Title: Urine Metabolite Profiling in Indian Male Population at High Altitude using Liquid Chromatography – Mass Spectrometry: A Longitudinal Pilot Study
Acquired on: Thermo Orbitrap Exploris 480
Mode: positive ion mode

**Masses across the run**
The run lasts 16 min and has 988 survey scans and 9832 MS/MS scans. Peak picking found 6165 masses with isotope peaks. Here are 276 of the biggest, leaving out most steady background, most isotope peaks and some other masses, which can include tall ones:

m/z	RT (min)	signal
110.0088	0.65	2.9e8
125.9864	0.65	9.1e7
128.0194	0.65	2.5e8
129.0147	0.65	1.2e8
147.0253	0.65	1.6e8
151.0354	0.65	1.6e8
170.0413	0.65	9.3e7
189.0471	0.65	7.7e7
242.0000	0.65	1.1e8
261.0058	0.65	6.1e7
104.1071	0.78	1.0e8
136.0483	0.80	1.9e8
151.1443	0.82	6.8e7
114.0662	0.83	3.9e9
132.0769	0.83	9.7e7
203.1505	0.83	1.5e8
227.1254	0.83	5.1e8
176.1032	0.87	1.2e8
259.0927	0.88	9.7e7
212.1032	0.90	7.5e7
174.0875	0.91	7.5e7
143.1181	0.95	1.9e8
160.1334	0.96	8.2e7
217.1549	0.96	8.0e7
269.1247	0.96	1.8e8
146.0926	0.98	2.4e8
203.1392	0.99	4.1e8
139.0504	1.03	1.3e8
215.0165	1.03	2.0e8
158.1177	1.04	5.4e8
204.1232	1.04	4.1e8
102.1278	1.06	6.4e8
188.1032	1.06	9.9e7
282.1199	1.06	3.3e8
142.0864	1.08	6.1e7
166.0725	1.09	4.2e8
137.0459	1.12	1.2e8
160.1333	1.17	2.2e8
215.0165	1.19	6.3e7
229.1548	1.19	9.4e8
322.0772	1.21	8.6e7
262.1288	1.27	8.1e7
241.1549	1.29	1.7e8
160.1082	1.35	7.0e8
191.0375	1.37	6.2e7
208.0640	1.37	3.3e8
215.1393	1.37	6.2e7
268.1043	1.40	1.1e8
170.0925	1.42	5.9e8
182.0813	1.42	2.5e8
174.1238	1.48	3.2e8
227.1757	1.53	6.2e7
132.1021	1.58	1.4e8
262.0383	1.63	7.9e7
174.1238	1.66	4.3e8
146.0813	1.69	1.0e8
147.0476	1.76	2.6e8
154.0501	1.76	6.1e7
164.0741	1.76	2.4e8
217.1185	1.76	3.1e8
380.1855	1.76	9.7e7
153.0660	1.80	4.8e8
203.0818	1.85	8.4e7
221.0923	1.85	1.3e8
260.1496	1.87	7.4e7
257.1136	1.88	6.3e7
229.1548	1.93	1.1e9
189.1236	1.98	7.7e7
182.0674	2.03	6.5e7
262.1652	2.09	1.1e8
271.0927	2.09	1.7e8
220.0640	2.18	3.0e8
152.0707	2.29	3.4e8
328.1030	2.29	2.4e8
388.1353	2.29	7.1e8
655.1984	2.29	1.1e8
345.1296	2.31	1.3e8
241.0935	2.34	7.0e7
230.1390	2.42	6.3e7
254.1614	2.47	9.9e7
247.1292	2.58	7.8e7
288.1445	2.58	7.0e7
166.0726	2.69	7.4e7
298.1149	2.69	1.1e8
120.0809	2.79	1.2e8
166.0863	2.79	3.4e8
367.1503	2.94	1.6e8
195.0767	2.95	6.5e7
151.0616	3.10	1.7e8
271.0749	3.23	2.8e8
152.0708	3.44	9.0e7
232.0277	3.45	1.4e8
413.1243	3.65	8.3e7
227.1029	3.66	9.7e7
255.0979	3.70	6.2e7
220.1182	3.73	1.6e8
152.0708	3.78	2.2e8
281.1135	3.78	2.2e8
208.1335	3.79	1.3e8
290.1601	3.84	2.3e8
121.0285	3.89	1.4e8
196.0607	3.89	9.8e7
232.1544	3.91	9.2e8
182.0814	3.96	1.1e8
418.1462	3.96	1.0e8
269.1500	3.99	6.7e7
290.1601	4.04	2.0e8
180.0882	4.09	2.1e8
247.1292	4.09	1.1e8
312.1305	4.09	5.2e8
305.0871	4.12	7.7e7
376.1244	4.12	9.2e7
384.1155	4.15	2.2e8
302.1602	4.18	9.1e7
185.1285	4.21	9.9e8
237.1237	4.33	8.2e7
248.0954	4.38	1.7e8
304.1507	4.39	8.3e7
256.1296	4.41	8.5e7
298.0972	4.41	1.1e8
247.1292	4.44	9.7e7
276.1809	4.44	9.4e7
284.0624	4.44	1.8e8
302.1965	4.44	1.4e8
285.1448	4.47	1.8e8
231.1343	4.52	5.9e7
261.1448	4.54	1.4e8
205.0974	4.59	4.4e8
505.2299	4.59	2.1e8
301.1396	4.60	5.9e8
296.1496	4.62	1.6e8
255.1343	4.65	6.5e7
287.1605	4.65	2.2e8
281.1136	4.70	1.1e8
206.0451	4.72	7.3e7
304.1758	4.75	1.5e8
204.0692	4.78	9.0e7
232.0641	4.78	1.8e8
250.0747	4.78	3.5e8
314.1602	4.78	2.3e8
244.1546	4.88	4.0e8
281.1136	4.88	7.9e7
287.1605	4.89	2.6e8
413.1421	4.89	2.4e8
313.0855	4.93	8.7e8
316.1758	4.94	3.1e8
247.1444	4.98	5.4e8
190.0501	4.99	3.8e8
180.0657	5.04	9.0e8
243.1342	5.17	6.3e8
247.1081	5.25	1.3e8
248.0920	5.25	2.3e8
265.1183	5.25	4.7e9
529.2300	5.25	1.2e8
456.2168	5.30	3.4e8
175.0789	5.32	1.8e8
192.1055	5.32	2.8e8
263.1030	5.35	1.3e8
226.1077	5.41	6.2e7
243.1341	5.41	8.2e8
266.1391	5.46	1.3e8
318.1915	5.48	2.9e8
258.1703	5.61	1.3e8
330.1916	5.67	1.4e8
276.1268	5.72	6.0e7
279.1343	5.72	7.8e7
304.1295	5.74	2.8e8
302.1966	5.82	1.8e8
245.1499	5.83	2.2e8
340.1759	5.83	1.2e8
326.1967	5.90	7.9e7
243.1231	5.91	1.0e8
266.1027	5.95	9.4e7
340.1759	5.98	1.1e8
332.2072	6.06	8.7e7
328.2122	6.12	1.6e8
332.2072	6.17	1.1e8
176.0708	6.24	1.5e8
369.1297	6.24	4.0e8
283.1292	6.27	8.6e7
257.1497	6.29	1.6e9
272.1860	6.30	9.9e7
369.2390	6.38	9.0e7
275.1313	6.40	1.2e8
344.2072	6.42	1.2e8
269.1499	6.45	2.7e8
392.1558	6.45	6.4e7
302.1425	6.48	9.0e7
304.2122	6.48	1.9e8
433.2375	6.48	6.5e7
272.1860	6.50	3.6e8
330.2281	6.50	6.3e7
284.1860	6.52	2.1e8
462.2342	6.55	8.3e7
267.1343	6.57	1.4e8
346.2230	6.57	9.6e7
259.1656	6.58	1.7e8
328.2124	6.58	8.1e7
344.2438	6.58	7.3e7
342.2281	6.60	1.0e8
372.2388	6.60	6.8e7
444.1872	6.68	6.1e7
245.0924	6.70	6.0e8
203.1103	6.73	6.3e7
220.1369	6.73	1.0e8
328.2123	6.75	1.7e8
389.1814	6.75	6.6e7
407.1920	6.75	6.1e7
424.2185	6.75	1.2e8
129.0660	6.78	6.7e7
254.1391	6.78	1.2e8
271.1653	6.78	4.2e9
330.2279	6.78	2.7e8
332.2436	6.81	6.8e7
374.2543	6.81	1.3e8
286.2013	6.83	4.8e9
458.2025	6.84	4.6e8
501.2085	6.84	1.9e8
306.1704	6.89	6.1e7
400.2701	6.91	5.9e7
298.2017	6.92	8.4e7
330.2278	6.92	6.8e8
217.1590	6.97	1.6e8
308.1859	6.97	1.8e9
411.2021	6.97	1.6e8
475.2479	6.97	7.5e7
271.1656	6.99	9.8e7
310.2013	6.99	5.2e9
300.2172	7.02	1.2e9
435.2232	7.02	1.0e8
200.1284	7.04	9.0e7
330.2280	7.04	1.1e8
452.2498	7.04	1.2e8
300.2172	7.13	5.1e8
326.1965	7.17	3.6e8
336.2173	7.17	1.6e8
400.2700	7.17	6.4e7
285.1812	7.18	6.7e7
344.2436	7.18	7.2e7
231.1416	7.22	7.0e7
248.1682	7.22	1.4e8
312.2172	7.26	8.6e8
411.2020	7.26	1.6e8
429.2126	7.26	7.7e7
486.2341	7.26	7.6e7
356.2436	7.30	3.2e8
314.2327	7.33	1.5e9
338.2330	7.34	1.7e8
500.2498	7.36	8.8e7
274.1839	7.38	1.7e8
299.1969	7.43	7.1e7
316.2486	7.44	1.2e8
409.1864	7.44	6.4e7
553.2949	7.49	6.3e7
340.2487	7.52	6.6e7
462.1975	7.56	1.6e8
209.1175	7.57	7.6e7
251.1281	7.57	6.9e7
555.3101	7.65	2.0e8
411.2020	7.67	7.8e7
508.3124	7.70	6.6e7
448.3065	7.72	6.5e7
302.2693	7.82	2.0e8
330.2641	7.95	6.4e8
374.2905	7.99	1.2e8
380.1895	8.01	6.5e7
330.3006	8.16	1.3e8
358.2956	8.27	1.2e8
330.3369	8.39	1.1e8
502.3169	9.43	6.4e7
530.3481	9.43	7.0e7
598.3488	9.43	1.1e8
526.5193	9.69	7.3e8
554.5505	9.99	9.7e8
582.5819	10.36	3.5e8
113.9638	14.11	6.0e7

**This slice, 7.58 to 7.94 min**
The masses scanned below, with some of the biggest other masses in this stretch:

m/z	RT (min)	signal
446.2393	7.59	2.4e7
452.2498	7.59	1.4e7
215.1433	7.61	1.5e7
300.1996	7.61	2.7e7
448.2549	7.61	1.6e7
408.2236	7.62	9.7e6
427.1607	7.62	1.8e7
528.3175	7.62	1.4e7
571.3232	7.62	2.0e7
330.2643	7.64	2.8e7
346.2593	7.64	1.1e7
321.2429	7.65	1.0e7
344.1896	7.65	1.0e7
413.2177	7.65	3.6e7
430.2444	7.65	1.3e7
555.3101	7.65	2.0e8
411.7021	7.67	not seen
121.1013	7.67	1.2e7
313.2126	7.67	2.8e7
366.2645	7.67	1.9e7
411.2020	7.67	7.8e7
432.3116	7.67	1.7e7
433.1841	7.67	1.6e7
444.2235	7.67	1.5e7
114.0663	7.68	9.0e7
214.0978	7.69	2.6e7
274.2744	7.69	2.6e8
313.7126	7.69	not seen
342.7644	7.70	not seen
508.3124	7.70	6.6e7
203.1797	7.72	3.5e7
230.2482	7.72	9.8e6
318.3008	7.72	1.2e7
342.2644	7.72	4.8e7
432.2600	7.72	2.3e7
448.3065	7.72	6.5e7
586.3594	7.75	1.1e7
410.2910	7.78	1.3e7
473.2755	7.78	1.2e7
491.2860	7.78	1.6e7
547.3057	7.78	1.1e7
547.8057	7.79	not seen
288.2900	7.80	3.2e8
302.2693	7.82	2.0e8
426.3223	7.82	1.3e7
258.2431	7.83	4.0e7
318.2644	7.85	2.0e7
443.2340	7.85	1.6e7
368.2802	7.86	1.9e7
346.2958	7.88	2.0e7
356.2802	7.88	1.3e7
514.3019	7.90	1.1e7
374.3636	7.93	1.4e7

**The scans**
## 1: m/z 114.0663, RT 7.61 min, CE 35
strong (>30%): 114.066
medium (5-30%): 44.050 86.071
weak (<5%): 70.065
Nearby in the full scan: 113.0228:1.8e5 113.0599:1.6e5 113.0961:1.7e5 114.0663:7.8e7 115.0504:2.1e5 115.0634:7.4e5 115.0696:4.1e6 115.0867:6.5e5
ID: C4H8N3O+; most likely C4H7N3O as [M+H]+. No structure assigned.
Possible structures for C4H7N3O [M+H]+ (probability): Creatinine, CN1CC(=O)NC1=N (0.36) | other (0.64)
Peak assignments: 114.066 = precursor | 86.071 = C3H8N3+ (loss of CO) | 44.050 = C2H6N+ (loss of C2H2N2O)

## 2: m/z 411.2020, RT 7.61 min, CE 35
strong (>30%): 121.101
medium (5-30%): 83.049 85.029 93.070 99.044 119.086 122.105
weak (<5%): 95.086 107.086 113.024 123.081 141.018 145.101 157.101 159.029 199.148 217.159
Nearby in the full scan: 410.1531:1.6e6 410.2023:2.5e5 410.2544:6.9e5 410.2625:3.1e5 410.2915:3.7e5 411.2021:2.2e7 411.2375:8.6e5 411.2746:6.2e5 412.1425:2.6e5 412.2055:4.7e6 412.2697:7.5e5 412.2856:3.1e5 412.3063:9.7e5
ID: Best ion formula, uncertain: C21H31O8+.
Peak assignments: 121.101 = C9H13+ | 119.086 = C9H11+ | 113.024 = C5H5O3+ | 99.044 = C5H7O2+ | 93.070 = C7H9+ | 85.029 = C4H5O2+ | 83.049 = C5H7O+

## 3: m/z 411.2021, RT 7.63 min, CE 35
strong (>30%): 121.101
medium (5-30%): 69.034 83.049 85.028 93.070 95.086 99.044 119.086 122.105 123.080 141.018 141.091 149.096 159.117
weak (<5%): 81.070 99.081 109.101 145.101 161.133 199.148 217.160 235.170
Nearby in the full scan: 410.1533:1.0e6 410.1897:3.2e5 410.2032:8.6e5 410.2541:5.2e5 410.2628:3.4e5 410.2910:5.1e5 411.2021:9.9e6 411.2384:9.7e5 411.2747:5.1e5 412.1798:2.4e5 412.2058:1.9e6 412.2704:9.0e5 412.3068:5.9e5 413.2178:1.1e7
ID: Best ion formula, uncertain: C21H31O8+.
Peak assignments: 159.117 = C12H15+ | 149.096 = C10H13O+ | 145.101 = C11H13+ | 141.091 = C8H13O2+ | 141.018 = C6H5O4+ | 123.080 = C8H11O+ | 121.101 = C9H13+ | 119.086 = C9H11+ | 99.044 = C5H7O2+ | 95.086 = C7H11+ | 93.070 = C7H9+ | 85.028 = C4H5O2+ | 83.049 = C5H7O+ | 81.070 = C6H9+ | 69.034 = C4H5O+

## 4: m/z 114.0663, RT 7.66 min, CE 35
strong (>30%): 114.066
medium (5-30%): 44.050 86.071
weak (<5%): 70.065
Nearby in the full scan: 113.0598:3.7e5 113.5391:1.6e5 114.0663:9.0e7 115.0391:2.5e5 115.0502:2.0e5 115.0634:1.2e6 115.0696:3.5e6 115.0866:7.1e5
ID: C4H8N3O+; most likely C4H7N3O as [M+H]+. No structure assigned.
Possible structures for C4H7N3O [M+H]+ (probability): Creatinine, CN1CC(=O)NC1=N (0.36) | other (0.64)
Peak assignments: 114.066 = precursor | 86.071 = C3H8N3+ (loss of CO) | 44.050 = C2H6N+ (loss of C2H2N2O)

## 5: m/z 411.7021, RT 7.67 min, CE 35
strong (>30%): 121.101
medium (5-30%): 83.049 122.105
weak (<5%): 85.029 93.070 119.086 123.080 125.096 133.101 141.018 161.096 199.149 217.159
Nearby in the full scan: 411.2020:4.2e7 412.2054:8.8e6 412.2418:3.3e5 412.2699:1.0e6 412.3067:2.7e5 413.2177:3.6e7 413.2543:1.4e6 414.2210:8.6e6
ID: Fragments with one fitting formula: 121.101 C9H13+, 83.049 C5H7O+. Formula: undetermined. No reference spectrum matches.

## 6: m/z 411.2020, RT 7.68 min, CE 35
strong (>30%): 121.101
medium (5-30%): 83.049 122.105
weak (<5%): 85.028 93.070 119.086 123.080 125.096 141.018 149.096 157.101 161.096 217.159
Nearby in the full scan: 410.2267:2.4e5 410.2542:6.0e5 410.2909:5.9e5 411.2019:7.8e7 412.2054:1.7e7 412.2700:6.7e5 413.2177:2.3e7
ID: Best ion formula, uncertain: C21H31O8+.
Peak assignments: 123.080 = C8H11O+ | 121.101 = C9H13+ | 93.070 = C7H9+ | 83.049 = C5H7O+

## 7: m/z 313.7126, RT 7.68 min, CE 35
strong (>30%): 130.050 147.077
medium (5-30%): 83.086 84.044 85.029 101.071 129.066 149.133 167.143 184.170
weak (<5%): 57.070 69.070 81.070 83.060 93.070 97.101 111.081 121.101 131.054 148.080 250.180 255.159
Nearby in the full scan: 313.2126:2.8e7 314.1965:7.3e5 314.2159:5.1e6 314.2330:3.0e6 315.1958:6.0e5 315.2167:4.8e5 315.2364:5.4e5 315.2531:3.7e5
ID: Fragments with one fitting formula: 101.071 C4H9N2O+, 85.029 C4H5O2+, 84.044 C4H6NO+, 83.086 C6H11+. Formula: undetermined. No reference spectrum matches.

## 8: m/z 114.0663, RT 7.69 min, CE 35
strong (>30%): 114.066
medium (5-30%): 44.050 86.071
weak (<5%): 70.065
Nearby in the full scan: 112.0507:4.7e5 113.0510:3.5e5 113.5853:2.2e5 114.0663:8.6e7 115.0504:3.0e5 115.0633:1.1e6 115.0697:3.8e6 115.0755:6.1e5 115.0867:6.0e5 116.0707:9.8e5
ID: C4H8N3O+; most likely C4H7N3O as [M+H]+. No structure assigned.
Possible structures for C4H7N3O [M+H]+ (probability): Creatinine, CN1CC(=O)NC1=N (0.36) | other (0.64)
Peak assignments: 114.066 = precursor | 86.071 = C3H8N3+ (loss of CO) | 44.050 = C2H6N+ (loss of C2H2N2O)

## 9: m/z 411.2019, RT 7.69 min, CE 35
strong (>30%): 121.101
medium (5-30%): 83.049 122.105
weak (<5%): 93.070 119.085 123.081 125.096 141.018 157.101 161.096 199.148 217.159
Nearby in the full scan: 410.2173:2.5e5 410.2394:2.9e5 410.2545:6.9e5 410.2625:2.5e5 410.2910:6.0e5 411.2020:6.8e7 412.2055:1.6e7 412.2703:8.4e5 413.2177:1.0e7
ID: Best ion formula, uncertain: C21H31O8+.
Peak assignments: 121.101 = C9H13+ | 93.070 = C7H9+ | 83.049 = C5H7O+

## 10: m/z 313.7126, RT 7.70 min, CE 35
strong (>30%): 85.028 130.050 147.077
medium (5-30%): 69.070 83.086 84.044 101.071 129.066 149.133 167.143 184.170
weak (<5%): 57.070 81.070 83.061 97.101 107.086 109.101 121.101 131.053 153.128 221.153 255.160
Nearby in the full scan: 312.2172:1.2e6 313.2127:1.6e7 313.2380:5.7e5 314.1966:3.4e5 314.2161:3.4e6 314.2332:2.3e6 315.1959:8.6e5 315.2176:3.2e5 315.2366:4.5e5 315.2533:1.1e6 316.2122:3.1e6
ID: Fragments with one fitting formula: 101.071 C4H9N2O+, 85.028 C4H5O2+, 84.044 C4H6NO+, 83.086 C6H11+, 69.070 C5H9+. Formula: undetermined. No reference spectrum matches.

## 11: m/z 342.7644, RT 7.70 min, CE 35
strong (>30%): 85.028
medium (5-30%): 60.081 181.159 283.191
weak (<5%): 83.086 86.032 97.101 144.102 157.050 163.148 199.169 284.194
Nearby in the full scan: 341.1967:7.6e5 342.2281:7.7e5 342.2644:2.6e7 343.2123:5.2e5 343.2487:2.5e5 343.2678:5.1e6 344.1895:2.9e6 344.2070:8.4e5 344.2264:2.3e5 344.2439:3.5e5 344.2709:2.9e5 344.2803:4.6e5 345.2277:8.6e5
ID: Fragments with one fitting formula: 85.028 C4H5O2+, 60.081 C3H10N+. Formula: undetermined. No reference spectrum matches.

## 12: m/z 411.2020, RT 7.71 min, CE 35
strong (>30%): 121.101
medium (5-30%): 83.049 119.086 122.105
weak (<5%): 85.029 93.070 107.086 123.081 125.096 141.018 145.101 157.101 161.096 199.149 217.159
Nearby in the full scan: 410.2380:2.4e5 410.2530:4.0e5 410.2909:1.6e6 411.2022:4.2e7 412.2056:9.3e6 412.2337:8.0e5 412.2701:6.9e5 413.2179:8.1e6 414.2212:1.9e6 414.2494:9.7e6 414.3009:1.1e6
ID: Best ion formula, uncertain: C21H31O8+.
Peak assignments: 125.096 = C8H13O+ | 121.101 = C9H13+ | 119.086 = C9H11+ | 93.070 = C7H9+ | 83.049 = C5H7O+

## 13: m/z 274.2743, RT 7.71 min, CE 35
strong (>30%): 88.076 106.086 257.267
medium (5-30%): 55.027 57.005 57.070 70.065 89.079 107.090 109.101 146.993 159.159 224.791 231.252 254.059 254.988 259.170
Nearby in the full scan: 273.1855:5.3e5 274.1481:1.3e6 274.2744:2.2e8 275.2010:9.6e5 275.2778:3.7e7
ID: Composition C16H36NO2+; not identified further. Some main peaks are unassigned, so the spectrum may be mixed.

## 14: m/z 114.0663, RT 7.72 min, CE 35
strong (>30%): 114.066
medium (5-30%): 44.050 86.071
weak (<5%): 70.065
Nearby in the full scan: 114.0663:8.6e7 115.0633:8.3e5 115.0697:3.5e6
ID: C4H8N3O+; most likely C4H7N3O as [M+H]+. No structure assigned.
Possible structures for C4H7N3O [M+H]+ (probability): Creatinine, CN1CC(=O)NC1=N (0.30) | other (0.70)
Peak assignments: 114.066 = precursor | 86.071 = C3H8N3+ (loss of CO) | 44.050 = C2H6N+ (loss of C2H2N2O)

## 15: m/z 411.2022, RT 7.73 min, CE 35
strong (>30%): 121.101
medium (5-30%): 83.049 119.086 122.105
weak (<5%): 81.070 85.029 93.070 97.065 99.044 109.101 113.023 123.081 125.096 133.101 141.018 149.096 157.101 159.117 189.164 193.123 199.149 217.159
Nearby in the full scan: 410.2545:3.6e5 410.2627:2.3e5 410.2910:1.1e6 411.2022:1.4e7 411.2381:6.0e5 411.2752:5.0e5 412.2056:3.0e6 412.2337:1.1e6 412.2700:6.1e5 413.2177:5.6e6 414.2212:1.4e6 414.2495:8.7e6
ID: Best ion formula, uncertain: C21H31O8+.
Peak assignments: 217.159 = C15H21O+ | 193.123 = C12H17O2+ | 141.018 = C6H5O4+ | 125.096 = C8H13O+ | 121.101 = C9H13+ | 119.086 = C9H11+ | 83.049 = C5H7O+

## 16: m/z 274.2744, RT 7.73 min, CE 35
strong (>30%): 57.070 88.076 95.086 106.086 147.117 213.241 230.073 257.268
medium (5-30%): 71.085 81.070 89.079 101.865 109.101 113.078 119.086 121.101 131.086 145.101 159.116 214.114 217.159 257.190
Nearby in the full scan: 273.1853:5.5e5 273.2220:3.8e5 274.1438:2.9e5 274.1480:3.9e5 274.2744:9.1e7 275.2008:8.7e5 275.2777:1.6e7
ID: Composition C16H36NO2+; not identified further.

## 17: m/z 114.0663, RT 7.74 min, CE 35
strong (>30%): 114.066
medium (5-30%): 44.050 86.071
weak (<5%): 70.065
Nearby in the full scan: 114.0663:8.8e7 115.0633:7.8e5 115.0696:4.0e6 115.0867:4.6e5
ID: C4H8N3O+; most likely C4H7N3O as [M+H]+. No structure assigned.
Possible structures for C4H7N3O [M+H]+ (probability): Creatinine, CN1CC(=O)NC1=N (0.30) | other (0.70)
Peak assignments: 114.066 = precursor | 86.071 = C3H8N3+ (loss of CO) | 44.050 = C2H6N+ (loss of C2H2N2O)

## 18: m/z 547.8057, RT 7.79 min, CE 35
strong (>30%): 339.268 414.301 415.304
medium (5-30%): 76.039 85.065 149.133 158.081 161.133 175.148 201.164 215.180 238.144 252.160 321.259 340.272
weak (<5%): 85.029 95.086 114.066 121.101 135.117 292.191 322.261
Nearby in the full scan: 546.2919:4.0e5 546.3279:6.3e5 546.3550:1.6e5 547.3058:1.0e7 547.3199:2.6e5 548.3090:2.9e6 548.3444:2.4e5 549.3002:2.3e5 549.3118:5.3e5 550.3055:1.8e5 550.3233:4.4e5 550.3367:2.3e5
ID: Fragments with one fitting formula: 161.133 C12H17+, 158.081 C7H12NO3+, 149.133 C11H17+, 85.065 C5H9O+, 76.039 C2H6NO2+. Formula: undetermined. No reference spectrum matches.

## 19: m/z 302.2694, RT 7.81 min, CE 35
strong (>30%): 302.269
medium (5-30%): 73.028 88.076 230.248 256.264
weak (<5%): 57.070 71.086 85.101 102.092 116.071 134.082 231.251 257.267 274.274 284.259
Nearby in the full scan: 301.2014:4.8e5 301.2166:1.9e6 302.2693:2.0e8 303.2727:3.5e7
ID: C17H36NO3+; most likely C17H35NO3 as [M+H]+. No structure assigned.
Peak assignments: 302.269 = precursor | 284.259 = C17H34NO2+ (loss of H2O) | 256.264 = C16H34NO+ (loss of CH2O2) | 230.248 = C14H32NO+ (loss of C3H4O2) | 134.082 = C5H12NO3+ | 88.076 = C4H10NO+ | 73.028 = C3H5O2+ | 71.086 = C5H11+ | 57.070 = C4H9+

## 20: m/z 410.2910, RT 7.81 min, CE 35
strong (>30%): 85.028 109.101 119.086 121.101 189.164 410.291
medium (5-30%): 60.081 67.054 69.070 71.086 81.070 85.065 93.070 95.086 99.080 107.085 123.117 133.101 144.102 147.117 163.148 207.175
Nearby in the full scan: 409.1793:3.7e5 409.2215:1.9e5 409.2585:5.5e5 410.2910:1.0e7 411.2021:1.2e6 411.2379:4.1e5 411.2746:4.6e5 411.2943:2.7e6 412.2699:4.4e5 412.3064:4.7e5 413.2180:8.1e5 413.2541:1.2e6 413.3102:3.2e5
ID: acylcarnitine; CAR 16:3;O; C23H39NO5; [M+H]+.
Peak assignments: 410.291 = precursor | 207.175 = C14H23O+ | 189.164 = C14H21+ | 163.148 = C12H19+ | 147.117 = C11H15+ | 144.102 = C7H14NO2+ | 133.101 = C10H13+ | 123.117 = C9H15+ | 121.101 = C9H13+ | 119.086 = C9H11+ | 109.101 = C8H13+ | 107.085 = C8H11+ | 99.080 = C6H11O+ | 95.086 = C7H11+ | 93.070 = C7H9+ | 85.065 = C5H9O+ | 85.028 = C4H5O2+ | 81.070 = C6H9+ | 71.086 = C5H11+ | 69.070 = C5H9+ | 67.054 = C5H7+ | 60.081 = C3H10N+

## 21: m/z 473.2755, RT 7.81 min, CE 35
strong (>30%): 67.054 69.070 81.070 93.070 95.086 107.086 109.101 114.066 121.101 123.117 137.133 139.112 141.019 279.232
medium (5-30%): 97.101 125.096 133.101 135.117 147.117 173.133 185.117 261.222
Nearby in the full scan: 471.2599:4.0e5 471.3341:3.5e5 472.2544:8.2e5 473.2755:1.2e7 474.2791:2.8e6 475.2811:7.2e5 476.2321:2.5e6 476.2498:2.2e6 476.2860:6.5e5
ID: Best ion formula, uncertain: C24H41O9+.
Peak assignments: 279.232 = C18H31O2+ | 261.222 = C18H29O+ | 185.117 = C10H17O3+ | 173.133 = C13H17+ | 147.117 = C11H15+ | 141.019 = C6H5O4+ | 139.112 = C9H15O+ | 137.133 = C10H17+ | 135.117 = C10H15+ | 133.101 = C10H13+ | 125.096 = C8H13O+ | 123.117 = C9H15+ | 121.101 = C9H13+ | 109.101 = C8H13+ | 107.086 = C8H11+ | 97.101 = C7H13+ | 95.086 = C7H11+ | 93.070 = C7H9+ | 81.070 = C6H9+ | 69.070 = C5H9+ | 67.054 = C5H7+

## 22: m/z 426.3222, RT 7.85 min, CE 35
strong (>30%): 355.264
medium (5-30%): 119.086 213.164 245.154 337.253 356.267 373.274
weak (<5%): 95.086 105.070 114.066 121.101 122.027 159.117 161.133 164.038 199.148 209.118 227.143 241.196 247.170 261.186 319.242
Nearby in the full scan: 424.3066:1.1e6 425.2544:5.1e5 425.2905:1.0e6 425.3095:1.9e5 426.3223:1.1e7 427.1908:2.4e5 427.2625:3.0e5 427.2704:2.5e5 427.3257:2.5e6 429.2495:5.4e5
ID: Level 3: C24H40O5 | [M+NH4]+ | cholic acid or isomer | CC(CCC(=O)O)C1CCC2C3C(O)CC4CC(O)CCC4(C)C3CC(O)C12C. (Lipids and lipid-like molecules / Steroids and steroid derivatives).
Peak assignments: 373.274 = C24H37O3+ (loss of 2 H2O + NH3) | 355.264 = C24H35O2+ | 337.253 = C24H33O+ | 227.143 = C16H19O+ | 213.164 = C16H21+ | 199.148 = C15H19+ | 161.133 = C12H17+ | 159.117 = C12H15+ | 121.101 = C9H13+ | 119.086 = C9H11+ | 105.070 = C8H9+ | 95.086 = C7H11+

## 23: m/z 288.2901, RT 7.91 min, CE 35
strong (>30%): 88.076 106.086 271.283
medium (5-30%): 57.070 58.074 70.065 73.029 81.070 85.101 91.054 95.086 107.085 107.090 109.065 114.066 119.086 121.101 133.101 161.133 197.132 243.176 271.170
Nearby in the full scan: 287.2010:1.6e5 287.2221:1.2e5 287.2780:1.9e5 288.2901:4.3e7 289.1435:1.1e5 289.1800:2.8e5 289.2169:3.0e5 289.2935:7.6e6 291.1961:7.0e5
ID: Composition C17H38NO2+; not identified further.

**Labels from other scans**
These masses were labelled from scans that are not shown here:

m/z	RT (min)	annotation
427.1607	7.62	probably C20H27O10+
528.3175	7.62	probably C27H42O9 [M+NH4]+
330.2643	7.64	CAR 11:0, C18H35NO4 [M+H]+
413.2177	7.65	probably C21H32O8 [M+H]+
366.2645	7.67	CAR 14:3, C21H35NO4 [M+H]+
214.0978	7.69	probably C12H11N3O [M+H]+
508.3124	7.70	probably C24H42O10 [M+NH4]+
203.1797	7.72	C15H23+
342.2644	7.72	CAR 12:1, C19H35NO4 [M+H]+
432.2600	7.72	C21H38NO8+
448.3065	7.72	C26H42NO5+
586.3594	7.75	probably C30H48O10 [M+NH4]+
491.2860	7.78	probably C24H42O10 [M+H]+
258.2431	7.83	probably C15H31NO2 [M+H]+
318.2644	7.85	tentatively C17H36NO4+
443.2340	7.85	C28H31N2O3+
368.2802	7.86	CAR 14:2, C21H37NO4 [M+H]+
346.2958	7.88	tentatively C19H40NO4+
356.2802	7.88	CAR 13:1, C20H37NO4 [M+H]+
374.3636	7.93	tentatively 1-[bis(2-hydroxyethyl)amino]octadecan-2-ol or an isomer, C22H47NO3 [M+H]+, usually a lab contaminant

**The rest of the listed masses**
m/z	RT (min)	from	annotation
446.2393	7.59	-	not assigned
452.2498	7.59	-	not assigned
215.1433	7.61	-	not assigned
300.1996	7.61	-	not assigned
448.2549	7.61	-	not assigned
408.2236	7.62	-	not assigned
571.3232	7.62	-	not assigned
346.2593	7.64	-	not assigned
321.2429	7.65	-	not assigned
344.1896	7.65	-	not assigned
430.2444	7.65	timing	probably [M+NH4]+ of the molecule that gives 413.2177 (C21H32O8)
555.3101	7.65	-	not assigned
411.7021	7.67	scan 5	not assigned
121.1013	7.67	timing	probably an in-source fragment of the molecule that gives 411.2020 (tentatively C21H31O8+)
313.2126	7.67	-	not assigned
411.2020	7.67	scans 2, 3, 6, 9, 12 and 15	tentatively C21H31O8+
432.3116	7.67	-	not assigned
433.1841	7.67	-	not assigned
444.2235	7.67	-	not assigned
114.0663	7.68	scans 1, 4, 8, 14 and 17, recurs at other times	probably C4H7N3O [M+H]+ (perhaps background, or a peak's tail)
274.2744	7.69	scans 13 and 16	probably C16H36NO2+ (the spectrum may be mixed)
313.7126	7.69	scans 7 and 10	not assigned
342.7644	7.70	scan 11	not assigned
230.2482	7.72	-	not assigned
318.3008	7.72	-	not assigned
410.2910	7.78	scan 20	CAR 16:3;O, C23H39NO5 [M+H]+
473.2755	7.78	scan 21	tentatively C24H41O9+
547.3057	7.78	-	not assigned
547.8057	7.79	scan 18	not assigned
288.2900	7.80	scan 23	probably C17H38NO2+
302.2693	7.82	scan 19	probably C17H35NO3 [M+H]+
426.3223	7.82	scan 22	tentatively cholic acid or an isomer, C24H40O5 [M+NH4]+
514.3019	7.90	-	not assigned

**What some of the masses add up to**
- At 7.65 min, 2 masses probably come from one molecule, C21H32O8: 413.2177 [M+H]+ and 430.2444 [M+NH4]+.